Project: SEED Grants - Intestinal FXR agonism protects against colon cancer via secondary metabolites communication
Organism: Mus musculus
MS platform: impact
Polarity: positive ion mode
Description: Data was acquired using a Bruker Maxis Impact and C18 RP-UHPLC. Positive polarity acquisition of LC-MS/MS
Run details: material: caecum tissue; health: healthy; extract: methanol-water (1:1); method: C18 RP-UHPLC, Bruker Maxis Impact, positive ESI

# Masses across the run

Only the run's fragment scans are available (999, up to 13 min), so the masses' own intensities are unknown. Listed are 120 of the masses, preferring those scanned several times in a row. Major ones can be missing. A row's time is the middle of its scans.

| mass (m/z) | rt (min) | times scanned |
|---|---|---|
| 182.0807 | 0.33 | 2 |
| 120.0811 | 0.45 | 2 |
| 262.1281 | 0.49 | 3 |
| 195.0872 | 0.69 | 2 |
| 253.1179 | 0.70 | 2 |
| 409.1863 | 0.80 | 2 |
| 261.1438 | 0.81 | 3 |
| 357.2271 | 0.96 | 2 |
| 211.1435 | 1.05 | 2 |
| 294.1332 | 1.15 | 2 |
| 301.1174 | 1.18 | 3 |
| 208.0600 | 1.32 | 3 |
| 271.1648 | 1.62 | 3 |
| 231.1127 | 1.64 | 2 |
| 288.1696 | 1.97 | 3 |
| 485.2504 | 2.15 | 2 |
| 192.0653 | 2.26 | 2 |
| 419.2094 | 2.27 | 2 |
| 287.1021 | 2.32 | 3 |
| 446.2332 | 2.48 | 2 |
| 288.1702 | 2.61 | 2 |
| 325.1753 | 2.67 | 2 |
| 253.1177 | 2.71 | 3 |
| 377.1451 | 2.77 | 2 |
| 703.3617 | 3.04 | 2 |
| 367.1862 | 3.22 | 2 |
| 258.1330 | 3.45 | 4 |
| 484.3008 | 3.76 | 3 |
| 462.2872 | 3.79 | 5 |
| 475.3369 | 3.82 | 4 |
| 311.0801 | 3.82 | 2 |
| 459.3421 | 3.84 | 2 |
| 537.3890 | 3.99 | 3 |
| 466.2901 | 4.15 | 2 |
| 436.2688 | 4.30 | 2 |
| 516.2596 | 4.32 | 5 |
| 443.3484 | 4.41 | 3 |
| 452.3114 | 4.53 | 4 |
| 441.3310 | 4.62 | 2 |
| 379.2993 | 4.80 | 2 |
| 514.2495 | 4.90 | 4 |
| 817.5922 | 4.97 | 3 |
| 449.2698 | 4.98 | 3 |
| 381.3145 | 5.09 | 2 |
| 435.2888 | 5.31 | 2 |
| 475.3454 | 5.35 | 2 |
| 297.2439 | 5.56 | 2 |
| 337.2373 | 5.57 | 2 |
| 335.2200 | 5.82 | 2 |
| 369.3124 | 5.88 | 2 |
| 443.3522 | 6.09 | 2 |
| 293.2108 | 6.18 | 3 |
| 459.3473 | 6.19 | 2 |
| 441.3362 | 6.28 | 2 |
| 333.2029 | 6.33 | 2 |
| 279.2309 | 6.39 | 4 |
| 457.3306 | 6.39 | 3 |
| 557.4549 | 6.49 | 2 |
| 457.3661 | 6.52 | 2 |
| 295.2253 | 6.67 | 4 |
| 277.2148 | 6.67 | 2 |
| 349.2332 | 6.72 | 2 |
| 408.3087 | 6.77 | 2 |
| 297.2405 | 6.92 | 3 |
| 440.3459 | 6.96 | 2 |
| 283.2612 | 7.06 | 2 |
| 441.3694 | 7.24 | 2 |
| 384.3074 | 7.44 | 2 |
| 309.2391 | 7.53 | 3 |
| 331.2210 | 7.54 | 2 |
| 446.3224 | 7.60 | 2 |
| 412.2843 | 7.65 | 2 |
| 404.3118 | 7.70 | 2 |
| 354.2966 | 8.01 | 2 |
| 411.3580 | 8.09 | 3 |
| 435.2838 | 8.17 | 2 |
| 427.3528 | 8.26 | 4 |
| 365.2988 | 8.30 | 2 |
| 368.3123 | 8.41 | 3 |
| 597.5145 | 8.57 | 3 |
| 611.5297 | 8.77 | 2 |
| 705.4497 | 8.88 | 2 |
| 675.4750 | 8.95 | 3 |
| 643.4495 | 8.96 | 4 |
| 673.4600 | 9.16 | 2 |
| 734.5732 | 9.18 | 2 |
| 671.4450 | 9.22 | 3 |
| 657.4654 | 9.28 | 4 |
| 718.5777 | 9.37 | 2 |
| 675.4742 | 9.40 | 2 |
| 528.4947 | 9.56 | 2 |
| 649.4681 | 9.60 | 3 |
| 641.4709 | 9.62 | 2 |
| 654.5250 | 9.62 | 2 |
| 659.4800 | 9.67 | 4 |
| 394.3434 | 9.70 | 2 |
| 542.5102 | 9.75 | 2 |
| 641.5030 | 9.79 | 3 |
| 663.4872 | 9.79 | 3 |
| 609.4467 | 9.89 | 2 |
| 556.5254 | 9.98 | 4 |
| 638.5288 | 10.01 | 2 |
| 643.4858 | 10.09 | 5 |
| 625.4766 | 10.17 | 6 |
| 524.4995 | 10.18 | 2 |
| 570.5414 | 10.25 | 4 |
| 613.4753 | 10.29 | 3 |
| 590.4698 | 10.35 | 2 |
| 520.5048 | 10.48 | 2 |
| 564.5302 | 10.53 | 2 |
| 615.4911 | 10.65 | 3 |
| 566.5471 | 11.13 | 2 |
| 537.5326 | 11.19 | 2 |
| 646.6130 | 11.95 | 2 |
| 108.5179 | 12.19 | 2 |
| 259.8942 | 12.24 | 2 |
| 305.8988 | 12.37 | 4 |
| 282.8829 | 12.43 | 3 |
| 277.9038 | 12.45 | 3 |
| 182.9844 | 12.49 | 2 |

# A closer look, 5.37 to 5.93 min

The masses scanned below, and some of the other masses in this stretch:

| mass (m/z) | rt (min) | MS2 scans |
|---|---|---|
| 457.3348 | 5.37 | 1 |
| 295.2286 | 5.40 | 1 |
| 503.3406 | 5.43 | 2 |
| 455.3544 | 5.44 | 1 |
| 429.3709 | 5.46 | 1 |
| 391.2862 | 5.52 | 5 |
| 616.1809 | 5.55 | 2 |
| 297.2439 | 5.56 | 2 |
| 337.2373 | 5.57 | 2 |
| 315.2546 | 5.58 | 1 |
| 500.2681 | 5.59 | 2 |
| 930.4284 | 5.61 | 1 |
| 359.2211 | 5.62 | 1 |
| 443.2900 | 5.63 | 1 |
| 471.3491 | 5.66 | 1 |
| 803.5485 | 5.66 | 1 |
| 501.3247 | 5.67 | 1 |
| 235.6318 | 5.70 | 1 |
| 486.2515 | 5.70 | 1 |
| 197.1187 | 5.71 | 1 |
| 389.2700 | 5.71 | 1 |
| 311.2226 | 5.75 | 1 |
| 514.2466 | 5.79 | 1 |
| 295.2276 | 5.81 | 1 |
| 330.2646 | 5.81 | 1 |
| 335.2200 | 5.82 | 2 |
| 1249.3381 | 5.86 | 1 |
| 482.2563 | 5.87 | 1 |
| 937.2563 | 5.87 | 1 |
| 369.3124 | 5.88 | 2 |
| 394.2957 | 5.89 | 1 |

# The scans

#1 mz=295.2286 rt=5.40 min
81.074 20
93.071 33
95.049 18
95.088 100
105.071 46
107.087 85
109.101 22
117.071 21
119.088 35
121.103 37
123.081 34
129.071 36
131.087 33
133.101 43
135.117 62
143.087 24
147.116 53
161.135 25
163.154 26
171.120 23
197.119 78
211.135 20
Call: Composition C18H31O3+; not identified further. This scan alone may not settle the call. Estimated probability 0.95.
Peak formulas, by exact mass:
  m/z 93.071 C7H9+
  m/z 95.049 C6H7O+
  m/z 105.071 C8H9+ loss of C10H22O3
  m/z 107.087 C8H11+ loss of C10H20O3
  m/z 109.101 C8H13+ loss of C10H18O3
  m/z 117.071 C9H9+
  m/z 121.103 C9H13+ loss of C9H18O3
  m/z 123.081 C8H11O+ loss of C10H20O2
  m/z 129.071 C10H9+
  m/z 133.101 C10H13+ loss of C8H18O3
  m/z 135.117 C10H15+ loss of C8H16O3
  m/z 147.116 C11H15+ loss of C7H16O3
  m/z 197.119 C11H17O3+ loss of C7H14
  m/z 211.135 C12H19O3+ loss of C6H12

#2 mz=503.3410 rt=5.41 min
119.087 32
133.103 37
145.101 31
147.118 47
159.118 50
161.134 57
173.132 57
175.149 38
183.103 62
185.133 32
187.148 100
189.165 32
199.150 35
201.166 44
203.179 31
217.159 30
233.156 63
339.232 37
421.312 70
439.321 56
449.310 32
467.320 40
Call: Neutral losses: 2 H2O to 467.320, 3 H2O to 449.310.

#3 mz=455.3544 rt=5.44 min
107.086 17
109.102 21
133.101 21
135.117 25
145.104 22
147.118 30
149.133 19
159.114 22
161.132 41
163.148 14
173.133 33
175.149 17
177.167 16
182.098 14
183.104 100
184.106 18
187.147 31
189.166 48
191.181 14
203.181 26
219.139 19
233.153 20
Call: Ion formula probably C30H47O3+. This scan alone may not settle the call. Estimated probability 0.90.
Peak formulas, by exact mass:
  m/z 107.086 C8H11+
  m/z 109.102 C8H13+
  m/z 133.101 C10H13+
  m/z 135.117 C10H15+
  m/z 149.133 C11H17+
  m/z 159.114 C12H15+
  m/z 161.132 C12H17+
  m/z 163.148 C12H19+
  m/z 173.133 C13H17+
  m/z 175.149 C13H19+
  m/z 187.147 C14H19+
  m/z 191.181 C14H23+
  m/z 219.139 C14H19O2+
  m/z 233.153 C15H21O2+
Structure candidates for C30H46O3 [M+H]+, most likely first:
  Abruslactone A, CC12CC(OC1=O)C1(C)CCC3(C)C(=CCC4C5(C)CCC(O)C(C)(C)C5CCC43C)C1C2 (0.12)
  glycyrrhetaldehyde, CC1(C=O)CCC2(C)CCC3(C)C(=CC(=O)C4C5(C)CCC(O)C(C)(C)C5CCC43C)C2C1 (0.03)
  something else (0.85)

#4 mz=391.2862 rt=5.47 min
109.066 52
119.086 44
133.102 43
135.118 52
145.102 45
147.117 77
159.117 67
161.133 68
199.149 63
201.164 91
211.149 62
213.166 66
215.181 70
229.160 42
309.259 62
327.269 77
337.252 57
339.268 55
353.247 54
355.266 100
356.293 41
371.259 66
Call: Formula C24H38O4, ion [M+H]+. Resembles 12-Ketolithocholic acid (CC(CCC(=O)O)C1CCC2C3CCC4CC(O)CCC4(C)C3CC(=O)C12C) but not peak for peak; possibly an isomer.
Peak formulas, by exact mass:
  m/z 119.086 C9H11+
  m/z 133.102 C10H13+
  m/z 135.118 C10H15+
  m/z 145.102 C11H13+
  m/z 147.117 C11H15+
  m/z 159.117 C12H15+
  m/z 161.133 C12H17+
  m/z 199.149 C15H19+ loss of C9H20O4
  m/z 201.164 C15H21+ loss of C9H18O4
  m/z 211.149 C16H19+
  m/z 215.181 C16H23+ loss of C8H16O4
  m/z 229.160 C16H21O+ loss of C8H18O3
  m/z 309.259 C23H33+
  m/z 327.269 C23H35O+ loss of CH2O2 + H2O
  m/z 337.252 C24H33O+ loss of 3 H2O
  m/z 355.266 C24H35O2+ loss of 2 H2O

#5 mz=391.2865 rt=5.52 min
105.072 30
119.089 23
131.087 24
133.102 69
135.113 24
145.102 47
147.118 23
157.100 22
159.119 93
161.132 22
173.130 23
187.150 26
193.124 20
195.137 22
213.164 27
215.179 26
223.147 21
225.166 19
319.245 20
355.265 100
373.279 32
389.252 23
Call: C24H39O4+; most likely C24H38O4 as [M+H]+. No structure assigned. Estimated probability 0.78. Class: Steroids and steroid derivatives.
Peak formulas, by exact mass:
  m/z 133.102 C10H13+
  m/z 145.102 C11H13+
  m/z 147.118 C11H15+
  m/z 157.100 C12H13+
  m/z 161.132 C12H17+
  m/z 173.130 C13H17+
  m/z 193.124 C12H17O2+ loss of C12H22O2
  m/z 195.137 C12H19O2+ loss of C12H20O2
  m/z 213.164 C16H21+ loss of C8H18O4
  m/z 215.179 C16H23+ loss of C8H16O4
  m/z 319.245 C24H31+
  m/z 355.265 C24H35O2+ loss of 2 H2O
Structure candidates, most likely first:
  CC(CCC(=O)O)C1CCC2C3CC(=O)C4CC(O)CCC4(C)C3CCC12C as [M+H]+ (0.16)
  3beta,7beta-Dihydroxychol-5-en-24-oic Acid, CC(CCC(=O)O)C1CCC2C3C(O)C=C4CC(O)CCC4(C)C3CCC12C as [M+H]+ (0.06)
  Muricholic acid, CC(CCC(=O)O)C1CCC2C3C(O)C(O)C4CC(O)CCC4(C)C3CCC12C as [M+H-H2O]+ (0.04)
  12alpha-hydroxy-3-oxo-5beta-cholan-24-oate, CC(CCC(=O)O)C1CCC2C3CCC4CC(=O)CCC4(C)C3CC(O)C12C as [M+H]+ (0.04)
  something else (0.70)

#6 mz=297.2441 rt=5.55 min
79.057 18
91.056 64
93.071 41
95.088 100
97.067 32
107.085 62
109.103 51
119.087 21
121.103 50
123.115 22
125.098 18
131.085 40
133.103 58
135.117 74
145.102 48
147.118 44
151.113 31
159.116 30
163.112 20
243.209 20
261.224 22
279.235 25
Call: Composition C18H33O3+; not identified further.

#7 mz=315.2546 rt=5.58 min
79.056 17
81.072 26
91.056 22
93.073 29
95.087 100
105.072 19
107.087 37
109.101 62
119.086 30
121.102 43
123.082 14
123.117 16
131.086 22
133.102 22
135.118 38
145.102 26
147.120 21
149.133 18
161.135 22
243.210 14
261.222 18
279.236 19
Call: C18H35O4+; most likely C18H34O4 as [M+H]+. No structure assigned.

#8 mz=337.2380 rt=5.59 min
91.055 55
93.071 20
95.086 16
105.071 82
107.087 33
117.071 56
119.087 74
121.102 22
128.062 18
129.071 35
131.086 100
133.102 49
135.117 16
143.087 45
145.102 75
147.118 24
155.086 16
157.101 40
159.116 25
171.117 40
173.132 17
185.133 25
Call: Comes out with scan 7, and the two masses fit one molecule, C18H34O4, as [M+H]+ there and [M+Na]+ here. Without that clue: Composition C20H33O4+; not identified further. Estimated probability 1.00.
Peak formulas, by exact mass:
  m/z 91.055 C7H7+
  m/z 93.071 C7H9+
  m/z 95.086 C7H11+
  m/z 105.071 C8H9+
  m/z 117.071 C9H9+
  m/z 121.102 C9H13+
  m/z 129.071 C10H9+
  m/z 131.086 C10H11+
  m/z 133.102 C10H13+
  m/z 135.117 C10H15+
  m/z 143.087 C11H11+
  m/z 145.102 C11H13+ loss of C9H20O4
  m/z 147.118 C11H15+ loss of C9H18O4
  m/z 155.086 C12H11+
  m/z 157.101 C12H13+
  m/z 159.116 C12H15+ loss of C8H18O4
  m/z 171.117 C13H15+
  m/z 173.132 C13H17+ loss of C7H16O4
  m/z 185.133 C14H17+

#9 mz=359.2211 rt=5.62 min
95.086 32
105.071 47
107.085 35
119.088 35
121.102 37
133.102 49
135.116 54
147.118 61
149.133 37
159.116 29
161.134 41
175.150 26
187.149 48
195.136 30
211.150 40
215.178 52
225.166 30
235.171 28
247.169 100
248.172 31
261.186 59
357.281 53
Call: Comes out with scan 7, and together they fit one molecule, C18H34O4, as [M+H]+ there and [M+2Na-H]+ here. Going by this scan only: C20H32NaO4+; most likely C20H32O4 as [M+Na]+. No structure assigned. This ion alone may not settle the call. Estimated probability 0.78.
Peak formulas, by exact mass:
  m/z 95.086 C7H11+
  m/z 105.071 C8H9+
  m/z 107.085 C8H11+
  m/z 121.102 C9H13+
  m/z 133.102 C10H13+
  m/z 135.116 C10H15+
  m/z 147.118 C11H15+
  m/z 149.133 C11H17+
  m/z 159.116 C12H15+
  m/z 187.149 C14H19+ loss of C6H13NaO4
  m/z 235.171 C15H23O2+ loss of C5H9NaO2
  m/z 247.169 C16H23O2+ loss of C4H9NaO2
  m/z 261.186 C17H25O2+ loss of C3H7NaO2

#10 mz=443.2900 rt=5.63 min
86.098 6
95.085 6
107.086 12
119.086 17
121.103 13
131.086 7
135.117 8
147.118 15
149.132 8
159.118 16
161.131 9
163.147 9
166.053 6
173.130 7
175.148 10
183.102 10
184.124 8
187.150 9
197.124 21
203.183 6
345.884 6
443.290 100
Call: Ion formula probably C24H40N2NaO4+. This ion alone may not settle the call. Estimated probability 0.51.
Peak formulas, by exact mass:
  m/z 95.085 C7H11+
  m/z 107.086 C8H11+
  m/z 119.086 C9H11+
  m/z 131.086 C10H11+
  m/z 135.117 C10H15+
  m/z 147.118 C11H15+
  m/z 149.132 C11H17+
  m/z 175.148 C13H19+
  m/z 183.102 C10H15O3+
  m/z 197.124 C8H18N2NaO2+
  m/z 443.290 precursor

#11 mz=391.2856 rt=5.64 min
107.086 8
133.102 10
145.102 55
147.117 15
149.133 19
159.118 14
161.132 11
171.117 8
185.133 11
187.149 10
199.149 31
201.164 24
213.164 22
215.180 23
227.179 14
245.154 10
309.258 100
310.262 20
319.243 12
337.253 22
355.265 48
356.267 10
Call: Composition C24H39O4+; not identified further. Estimated probability 0.96. Class: Steroids and steroid derivatives. This scan alone may not settle the call.
Peak formulas, by exact mass:
  m/z 107.086 C8H11+
  m/z 133.102 C10H13+
  m/z 145.102 C11H13+
  m/z 147.117 C11H15+
  m/z 149.133 C11H17+
  m/z 159.118 C12H15+
  m/z 161.132 C12H17+
  m/z 171.117 C13H15+
  m/z 185.133 C14H17+
  m/z 187.149 C14H19+
  m/z 199.149 C15H19+ loss of C9H20O4
  m/z 201.164 C15H21+ loss of C9H18O4
  m/z 213.164 C16H21+ loss of C8H18O4
  m/z 215.180 C16H23+ loss of C8H16O4
  m/z 227.179 C17H23+ loss of C7H16O4
  m/z 245.154 C16H21O2+ loss of C8H18O2
  m/z 309.258 C23H33+
  m/z 319.243 C24H31+
  m/z 337.253 C24H33O+ loss of 3 H2O
  m/z 355.265 C24H35O2+ loss of 2 H2O
Structure candidates for C24H38O4 [M+H]+, most likely first:
  12-Ketolithocholic acid, CC(CCC(=O)O)C1CCC2C3CCC4CC(O)CCC4(C)C3CC(=O)C12C (0.09)
  3a,7k-chenodeoxy-cholic-acid, CC(CCC(=O)O)C1CCC2C3C(=O)CC4CC(O)CCC4(C)C3CCC12C (0.07)
  Apocholic acid, CC(CCC(=O)O)C1CCC2=C3CCC4CC(O)CCC4(C)C3CC(O)C21C (0.07)
  something else (0.77)

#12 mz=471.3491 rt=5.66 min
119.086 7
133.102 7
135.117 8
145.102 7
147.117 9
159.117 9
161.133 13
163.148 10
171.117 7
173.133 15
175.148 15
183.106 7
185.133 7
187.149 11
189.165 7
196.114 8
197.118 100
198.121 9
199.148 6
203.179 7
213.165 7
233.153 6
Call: C30H47O4+; most likely C30H46O4 as [M+H]+. No structure assigned. Estimated probability 0.87.
Peak formulas, by exact mass:
  m/z 119.086 C9H11+
  m/z 133.102 C10H13+
  m/z 135.117 C10H15+
  m/z 145.102 C11H13+
  m/z 147.117 C11H15+
  m/z 159.117 C12H15+
  m/z 161.133 C12H17+
  m/z 163.148 C12H19+
  m/z 171.117 C13H15+
  m/z 173.133 C13H17+
  m/z 175.148 C13H19+
  m/z 185.133 C14H17+
  m/z 187.149 C14H19+
  m/z 189.165 C14H21+
  m/z 197.118 C11H17O3+
  m/z 199.148 C15H19+
  m/z 203.179 C15H23+
  m/z 213.165 C16H21+
  m/z 233.153 C15H21O2+

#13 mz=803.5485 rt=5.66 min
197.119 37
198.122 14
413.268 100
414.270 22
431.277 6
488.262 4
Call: Composition C48H76NaO8+; not identified further. Estimated probability 0.98. Class: Steroids and steroid derivatives.

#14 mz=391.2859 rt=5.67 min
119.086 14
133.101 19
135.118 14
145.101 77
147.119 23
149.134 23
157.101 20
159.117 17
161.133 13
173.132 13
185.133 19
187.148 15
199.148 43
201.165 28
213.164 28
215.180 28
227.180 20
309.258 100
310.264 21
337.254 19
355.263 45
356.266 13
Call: C24H38O4, seen as [M+H]+. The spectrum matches 12-Ketolithocholic acid, CC(CCC(=O)O)C1CCC2C3CCC4CC(O)CCC4(C)C3CC(=O)C12C (MSI level 2).
Peak formulas, by exact mass:
  m/z 119.086 C9H11+
  m/z 133.101 C10H13+
  m/z 135.118 C10H15+
  m/z 145.101 C11H13+
  m/z 149.134 C11H17+
  m/z 157.101 C12H13+
  m/z 159.117 C12H15+
  m/z 161.133 C12H17+
  m/z 173.132 C13H17+
  m/z 185.133 C14H17+
  m/z 187.148 C14H19+
  m/z 199.148 C15H19+ loss of C9H20O4
  m/z 201.165 C15H21+ loss of C9H18O4
  m/z 213.164 C16H21+ loss of C8H18O4
  m/z 215.180 C16H23+ loss of C8H16O4
  m/z 227.180 C17H23+ loss of C7H16O4
  m/z 309.258 C23H33+
  m/z 337.254 C24H33O+ loss of 3 H2O
  m/z 355.263 C24H35O2+ loss of 2 H2O

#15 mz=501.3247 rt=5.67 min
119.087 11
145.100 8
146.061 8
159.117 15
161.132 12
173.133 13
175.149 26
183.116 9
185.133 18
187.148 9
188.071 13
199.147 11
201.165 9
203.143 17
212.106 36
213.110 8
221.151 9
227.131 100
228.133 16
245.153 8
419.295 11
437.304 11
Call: Ion formula probably C22H50N2O8P+. This ion alone may not settle the call. Estimated probability 0.54.
Peak formulas, by exact mass:
  m/z 119.087 C9H11+
  m/z 145.100 C11H13+
  m/z 159.117 C12H15+
  m/z 161.132 C12H17+
  m/z 173.133 C13H17+
  m/z 175.149 C13H19+
  m/z 183.116 C14H15+
  m/z 185.133 C14H17+
  m/z 187.148 C14H19+
  m/z 188.071 C11H10NO2+
  m/z 199.147 C15H19+
  m/z 201.165 C15H21+
  m/z 203.143 C14H19O+
  m/z 245.153 C16H21O2+

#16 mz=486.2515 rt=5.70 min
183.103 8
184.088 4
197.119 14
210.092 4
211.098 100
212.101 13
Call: Candidate ion formulas, none certain: C20H40NO12+, score 0.31.

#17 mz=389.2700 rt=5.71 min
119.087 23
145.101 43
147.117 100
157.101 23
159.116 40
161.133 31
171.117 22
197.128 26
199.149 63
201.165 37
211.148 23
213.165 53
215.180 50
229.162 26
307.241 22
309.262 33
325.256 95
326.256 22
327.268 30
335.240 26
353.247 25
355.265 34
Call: Tentatively 3,12-Diketocholanic acid, CC(CCC(=O)O)C1CCC2C3CCC4CC(=O)CCC4(C)C3CC(=O)C12C (C24H36O4, [M+H]+). Estimated probability 0.65. Class: Steroids and steroid derivatives.
Peak formulas, by exact mass:
  m/z 119.087 C9H11+
  m/z 145.101 C11H13+
  m/z 147.117 C11H15+
  m/z 157.101 C12H13+
  m/z 159.116 C12H15+
  m/z 161.133 C12H17+
  m/z 171.117 C13H15+
  m/z 199.149 C15H19+ loss of C9H18O4
  m/z 201.165 C15H21+ loss of C9H16O4
  m/z 211.148 C16H19+ loss of C8H18O4
  m/z 213.165 C16H21+ loss of C8H16O4
  m/z 215.180 C16H23+ loss of C8H14O4
  m/z 307.241 C23H31+
  m/z 327.268 C23H35O+ loss of CH2O3
  m/z 353.247 C24H33O2+ loss of 2 H2O
Structure candidates for C24H36O4 [M+H]+, most likely first:
  3,12-Diketocholanic acid, CC(CCC(=O)O)C1CCC2C3CCC4CC(=O)CCC4(C)C3CC(=O)C12C (0.65)
  7,12-Dioxo-5beta-cholan-24-oic acid, CC(CCC(=O)O)C1CCC2C3C(=O)CC4CCCCC4(C)C3CC(=O)C12C (0.03)
  something else (0.32)

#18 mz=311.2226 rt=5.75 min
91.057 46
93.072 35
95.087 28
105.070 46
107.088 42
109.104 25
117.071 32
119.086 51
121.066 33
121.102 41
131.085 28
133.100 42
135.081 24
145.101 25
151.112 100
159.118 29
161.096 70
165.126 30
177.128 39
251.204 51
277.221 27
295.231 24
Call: Ion formula probably C18H31O4+. Estimated probability 0.80.
Peak formulas, by exact mass:
  m/z 95.087 C7H11+
  m/z 105.070 C8H9+
  m/z 117.071 C9H9+
  m/z 119.086 C9H11+ loss of C9H20O4
  m/z 121.066 C8H9O+ loss of C10H22O3
  m/z 121.102 C9H13+ loss of C9H18O4
  m/z 131.085 C10H11+
  m/z 133.100 C10H13+ loss of C8H18O4
  m/z 135.081 C9H11O+ loss of C9H20O3
  m/z 145.101 C11H13+
  m/z 151.112 C10H15O+ loss of C8H16O3
  m/z 159.118 C12H15+
  m/z 161.096 C11H13O+
  m/z 165.126 C11H17O+ loss of C7H14O3
  m/z 177.128 C12H17O+ loss of C6H14O3
Structure candidates for C18H30O4 [M+H]+, most likely first:
  COC(=O)C=CC(C)=CCC(O)C(C)=CCCC(C)C(C)O (0.16)
  something else (0.84)

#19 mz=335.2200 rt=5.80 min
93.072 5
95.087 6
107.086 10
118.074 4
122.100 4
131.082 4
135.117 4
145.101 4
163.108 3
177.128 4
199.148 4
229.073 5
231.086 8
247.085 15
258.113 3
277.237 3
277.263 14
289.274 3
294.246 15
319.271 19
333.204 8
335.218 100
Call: Fragments with one fitting formula: 135.117 C10H15+, 107.086 C8H11+, 95.087 C7H11+.

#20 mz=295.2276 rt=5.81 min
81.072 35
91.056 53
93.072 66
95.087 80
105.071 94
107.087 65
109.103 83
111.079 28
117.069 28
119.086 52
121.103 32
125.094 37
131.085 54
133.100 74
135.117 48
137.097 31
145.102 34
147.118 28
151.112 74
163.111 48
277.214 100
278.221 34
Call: Composition C18H31O3+; not identified further. Estimated probability 0.98.
Peak formulas, by exact mass:
  m/z 91.056 C7H7+
  m/z 95.087 C7H11+
  m/z 105.071 C8H9+ loss of C10H22O3
  m/z 109.103 C8H13+ loss of C10H18O3
  m/z 111.079 C7H11O+ loss of C11H20O2
  m/z 117.069 C9H9+
  m/z 119.086 C9H11+ loss of C9H20O3
  m/z 121.103 C9H13+ loss of C9H18O3
  m/z 125.094 C8H13O+ loss of C10H18O2
  m/z 131.085 C10H11+
  m/z 133.100 C10H13+ loss of C8H18O3
  m/z 135.117 C10H15+ loss of C8H16O3
  m/z 137.097 C9H13O+ loss of C9H18O2
  m/z 145.102 C11H13+
  m/z 147.118 C11H15+ loss of C7H16O3
  m/z 151.112 C10H15O+ loss of C8H16O2
  m/z 163.111 C11H15O+ loss of C7H16O2
  m/z 277.214 C18H29O2+ loss of H2O

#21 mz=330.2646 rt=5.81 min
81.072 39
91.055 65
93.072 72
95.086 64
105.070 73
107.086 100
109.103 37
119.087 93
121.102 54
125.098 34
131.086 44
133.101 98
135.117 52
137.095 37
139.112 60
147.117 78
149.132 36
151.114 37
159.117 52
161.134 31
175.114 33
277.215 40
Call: C18H36NO4+; most likely C18H32O4 as [M+NH4]+. No structure assigned. Estimated probability 0.84.
Peak formulas, by exact mass:
  m/z 91.055 C7H7+
  m/z 95.086 C7H11+
  m/z 105.070 C8H9+
  m/z 107.086 C8H11+
  m/z 119.087 C9H11+
  m/z 121.102 C9H13+
  m/z 131.086 C10H11+
  m/z 133.101 C10H13+
  m/z 135.117 C10H15+
  m/z 137.095 C9H13O+
  m/z 139.112 C9H15O+ loss of C9H21NO3
  m/z 147.117 C11H15+
  m/z 149.132 C11H17+
  m/z 159.117 C12H15+
  m/z 277.215 C18H29O2+ loss of 2 H2O + NH3

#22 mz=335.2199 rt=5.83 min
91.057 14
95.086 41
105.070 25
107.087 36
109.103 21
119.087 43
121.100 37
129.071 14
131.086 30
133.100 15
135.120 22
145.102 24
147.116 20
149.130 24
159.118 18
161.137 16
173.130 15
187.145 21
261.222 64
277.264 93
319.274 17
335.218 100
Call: Elutes with scan 21, and together they fit one molecule, C18H32O4, as [M+NH4]+ there and [M+Na]+ here. From this scan alone: C20H31O4+; most likely C20H30O4 as [M+H]+. No structure assigned. Estimated probability 0.76.
Peak formulas, by exact mass:
  m/z 95.086 C7H11+
  m/z 105.070 C8H9+
  m/z 119.087 C9H11+
  m/z 121.100 C9H13+
  m/z 129.071 C10H9+
  m/z 131.086 C10H11+
  m/z 133.100 C10H13+
  m/z 145.102 C11H13+ loss of C9H18O4
  m/z 147.116 C11H15+ loss of C9H16O4
  m/z 149.130 C11H17+ loss of C9H14O4
  m/z 159.118 C12H15+ loss of C8H16O4
  m/z 173.130 C13H17+ loss of C7H14O4
  m/z 187.145 C14H19+ loss of C6H12O4
  m/z 261.222 C18H29O+ loss of C2H2O3
  m/z 335.218 precursor

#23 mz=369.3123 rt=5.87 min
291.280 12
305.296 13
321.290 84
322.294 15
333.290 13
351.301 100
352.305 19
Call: C21H41N2O3+; most likely C21H40N2O3 as [M+H]+. No structure assigned. Estimated probability 0.82.
Peak formulas, by exact mass:
  m/z 291.280 C19H35N2+ loss of C2H6O3
  m/z 305.296 C20H37N2+ loss of CH2O2 + H2O
  m/z 321.290 C20H37N2O+ loss of CH4O2
  m/z 333.290 C21H37N2O+ loss of 2 H2O
  m/z 351.301 C21H39N2O2+ loss of H2O

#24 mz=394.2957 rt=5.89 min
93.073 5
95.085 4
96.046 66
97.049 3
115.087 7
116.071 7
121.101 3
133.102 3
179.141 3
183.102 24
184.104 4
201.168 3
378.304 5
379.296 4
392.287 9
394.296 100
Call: Ion formula probably C23H40NO4+. This scan alone may not settle the call. Estimated probability 0.78.
Peak formulas, by exact mass:
  m/z 95.085 C7H11+
  m/z 96.046 C5H6NO+
  m/z 116.071 C5H10NO2+
  m/z 121.101 C9H13+
  m/z 133.102 C10H13+
  m/z 179.141 C12H19O+
  m/z 183.102 C10H15O3+
  m/z 394.296 precursor

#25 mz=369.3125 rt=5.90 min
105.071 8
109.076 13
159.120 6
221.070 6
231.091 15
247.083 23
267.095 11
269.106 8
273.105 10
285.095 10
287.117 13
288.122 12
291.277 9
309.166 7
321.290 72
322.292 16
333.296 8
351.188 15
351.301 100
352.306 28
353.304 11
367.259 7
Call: C21H41N2O3+; most likely C21H40N2O3 as [M+H]+. No structure assigned. This scan alone may not settle the call. Estimated probability 0.76.
Peak formulas, by exact mass:
  m/z 105.071 C8H9+
  m/z 109.076 C6H9N2+
  m/z 291.277 C19H35N2+ loss of C2H6O3
  m/z 321.290 C20H37N2O+ loss of CH4O2
  m/z 351.301 C21H39N2O2+ loss of H2O

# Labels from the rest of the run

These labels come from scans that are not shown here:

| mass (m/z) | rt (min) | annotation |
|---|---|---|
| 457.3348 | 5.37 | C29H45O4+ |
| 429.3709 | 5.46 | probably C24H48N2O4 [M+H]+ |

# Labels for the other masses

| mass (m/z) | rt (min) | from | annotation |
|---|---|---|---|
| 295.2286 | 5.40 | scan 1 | probably C18H31O3+ |
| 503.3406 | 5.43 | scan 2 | unlabelled |
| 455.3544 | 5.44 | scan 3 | tentatively C30H47O3+ |
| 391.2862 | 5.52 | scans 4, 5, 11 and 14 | putatively 12-Ketolithocholic acid, C24H38O4 [M+H]+ |
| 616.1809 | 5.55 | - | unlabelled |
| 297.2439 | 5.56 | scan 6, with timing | probably [M+H-H2O]+ of the molecule that gives 315.2546 (C18H34O4) |
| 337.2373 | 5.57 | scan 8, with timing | C20H33O4+, though it may just be [M+Na]+ of the molecule that gives 315.2546 (C18H34O4) |
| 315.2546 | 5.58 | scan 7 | probably C18H34O4 [M+H]+ |
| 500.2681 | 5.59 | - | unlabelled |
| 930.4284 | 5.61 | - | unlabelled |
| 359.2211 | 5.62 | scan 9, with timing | probably C20H32O4 [M+Na]+, though it may just be [M+2Na-H]+ of the molecule that gives 315.2546 (C18H34O4) |
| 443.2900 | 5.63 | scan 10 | tentatively C24H40N2NaO4+ |
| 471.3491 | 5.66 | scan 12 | probably C30H46O4 [M+H]+ |
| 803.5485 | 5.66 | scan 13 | C48H76NaO8+ |
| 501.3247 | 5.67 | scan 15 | tentatively C22H50N2O8P+ |
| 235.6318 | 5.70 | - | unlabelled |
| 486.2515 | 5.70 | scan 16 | unlabelled |
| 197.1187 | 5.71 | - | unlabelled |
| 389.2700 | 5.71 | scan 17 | tentatively 3,12-Diketocholanic acid, C24H36O4 [M+H]+ |
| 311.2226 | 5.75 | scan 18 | tentatively C18H31O4+ |
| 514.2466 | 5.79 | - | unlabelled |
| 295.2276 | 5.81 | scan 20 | C18H31O3+ |
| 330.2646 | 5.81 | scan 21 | probably C18H32O4 [M+NH4]+ |
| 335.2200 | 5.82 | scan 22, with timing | probably C20H30O4 [M+H]+, though it may just be [M+Na]+ of the molecule that gives 330.2646 (C18H32O4) |
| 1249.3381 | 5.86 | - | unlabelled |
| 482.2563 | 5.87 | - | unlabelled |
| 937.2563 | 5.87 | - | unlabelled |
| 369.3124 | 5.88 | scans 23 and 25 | probably C21H40N2O3 [M+H]+ |
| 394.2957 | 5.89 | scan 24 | tentatively C23H40NO4+ |

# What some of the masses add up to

- At 5.58 min, 2 masses probably come from one molecule, C18H34O4: 315.2546 [M+H]+ and 297.2439 [M+H-H2O]+.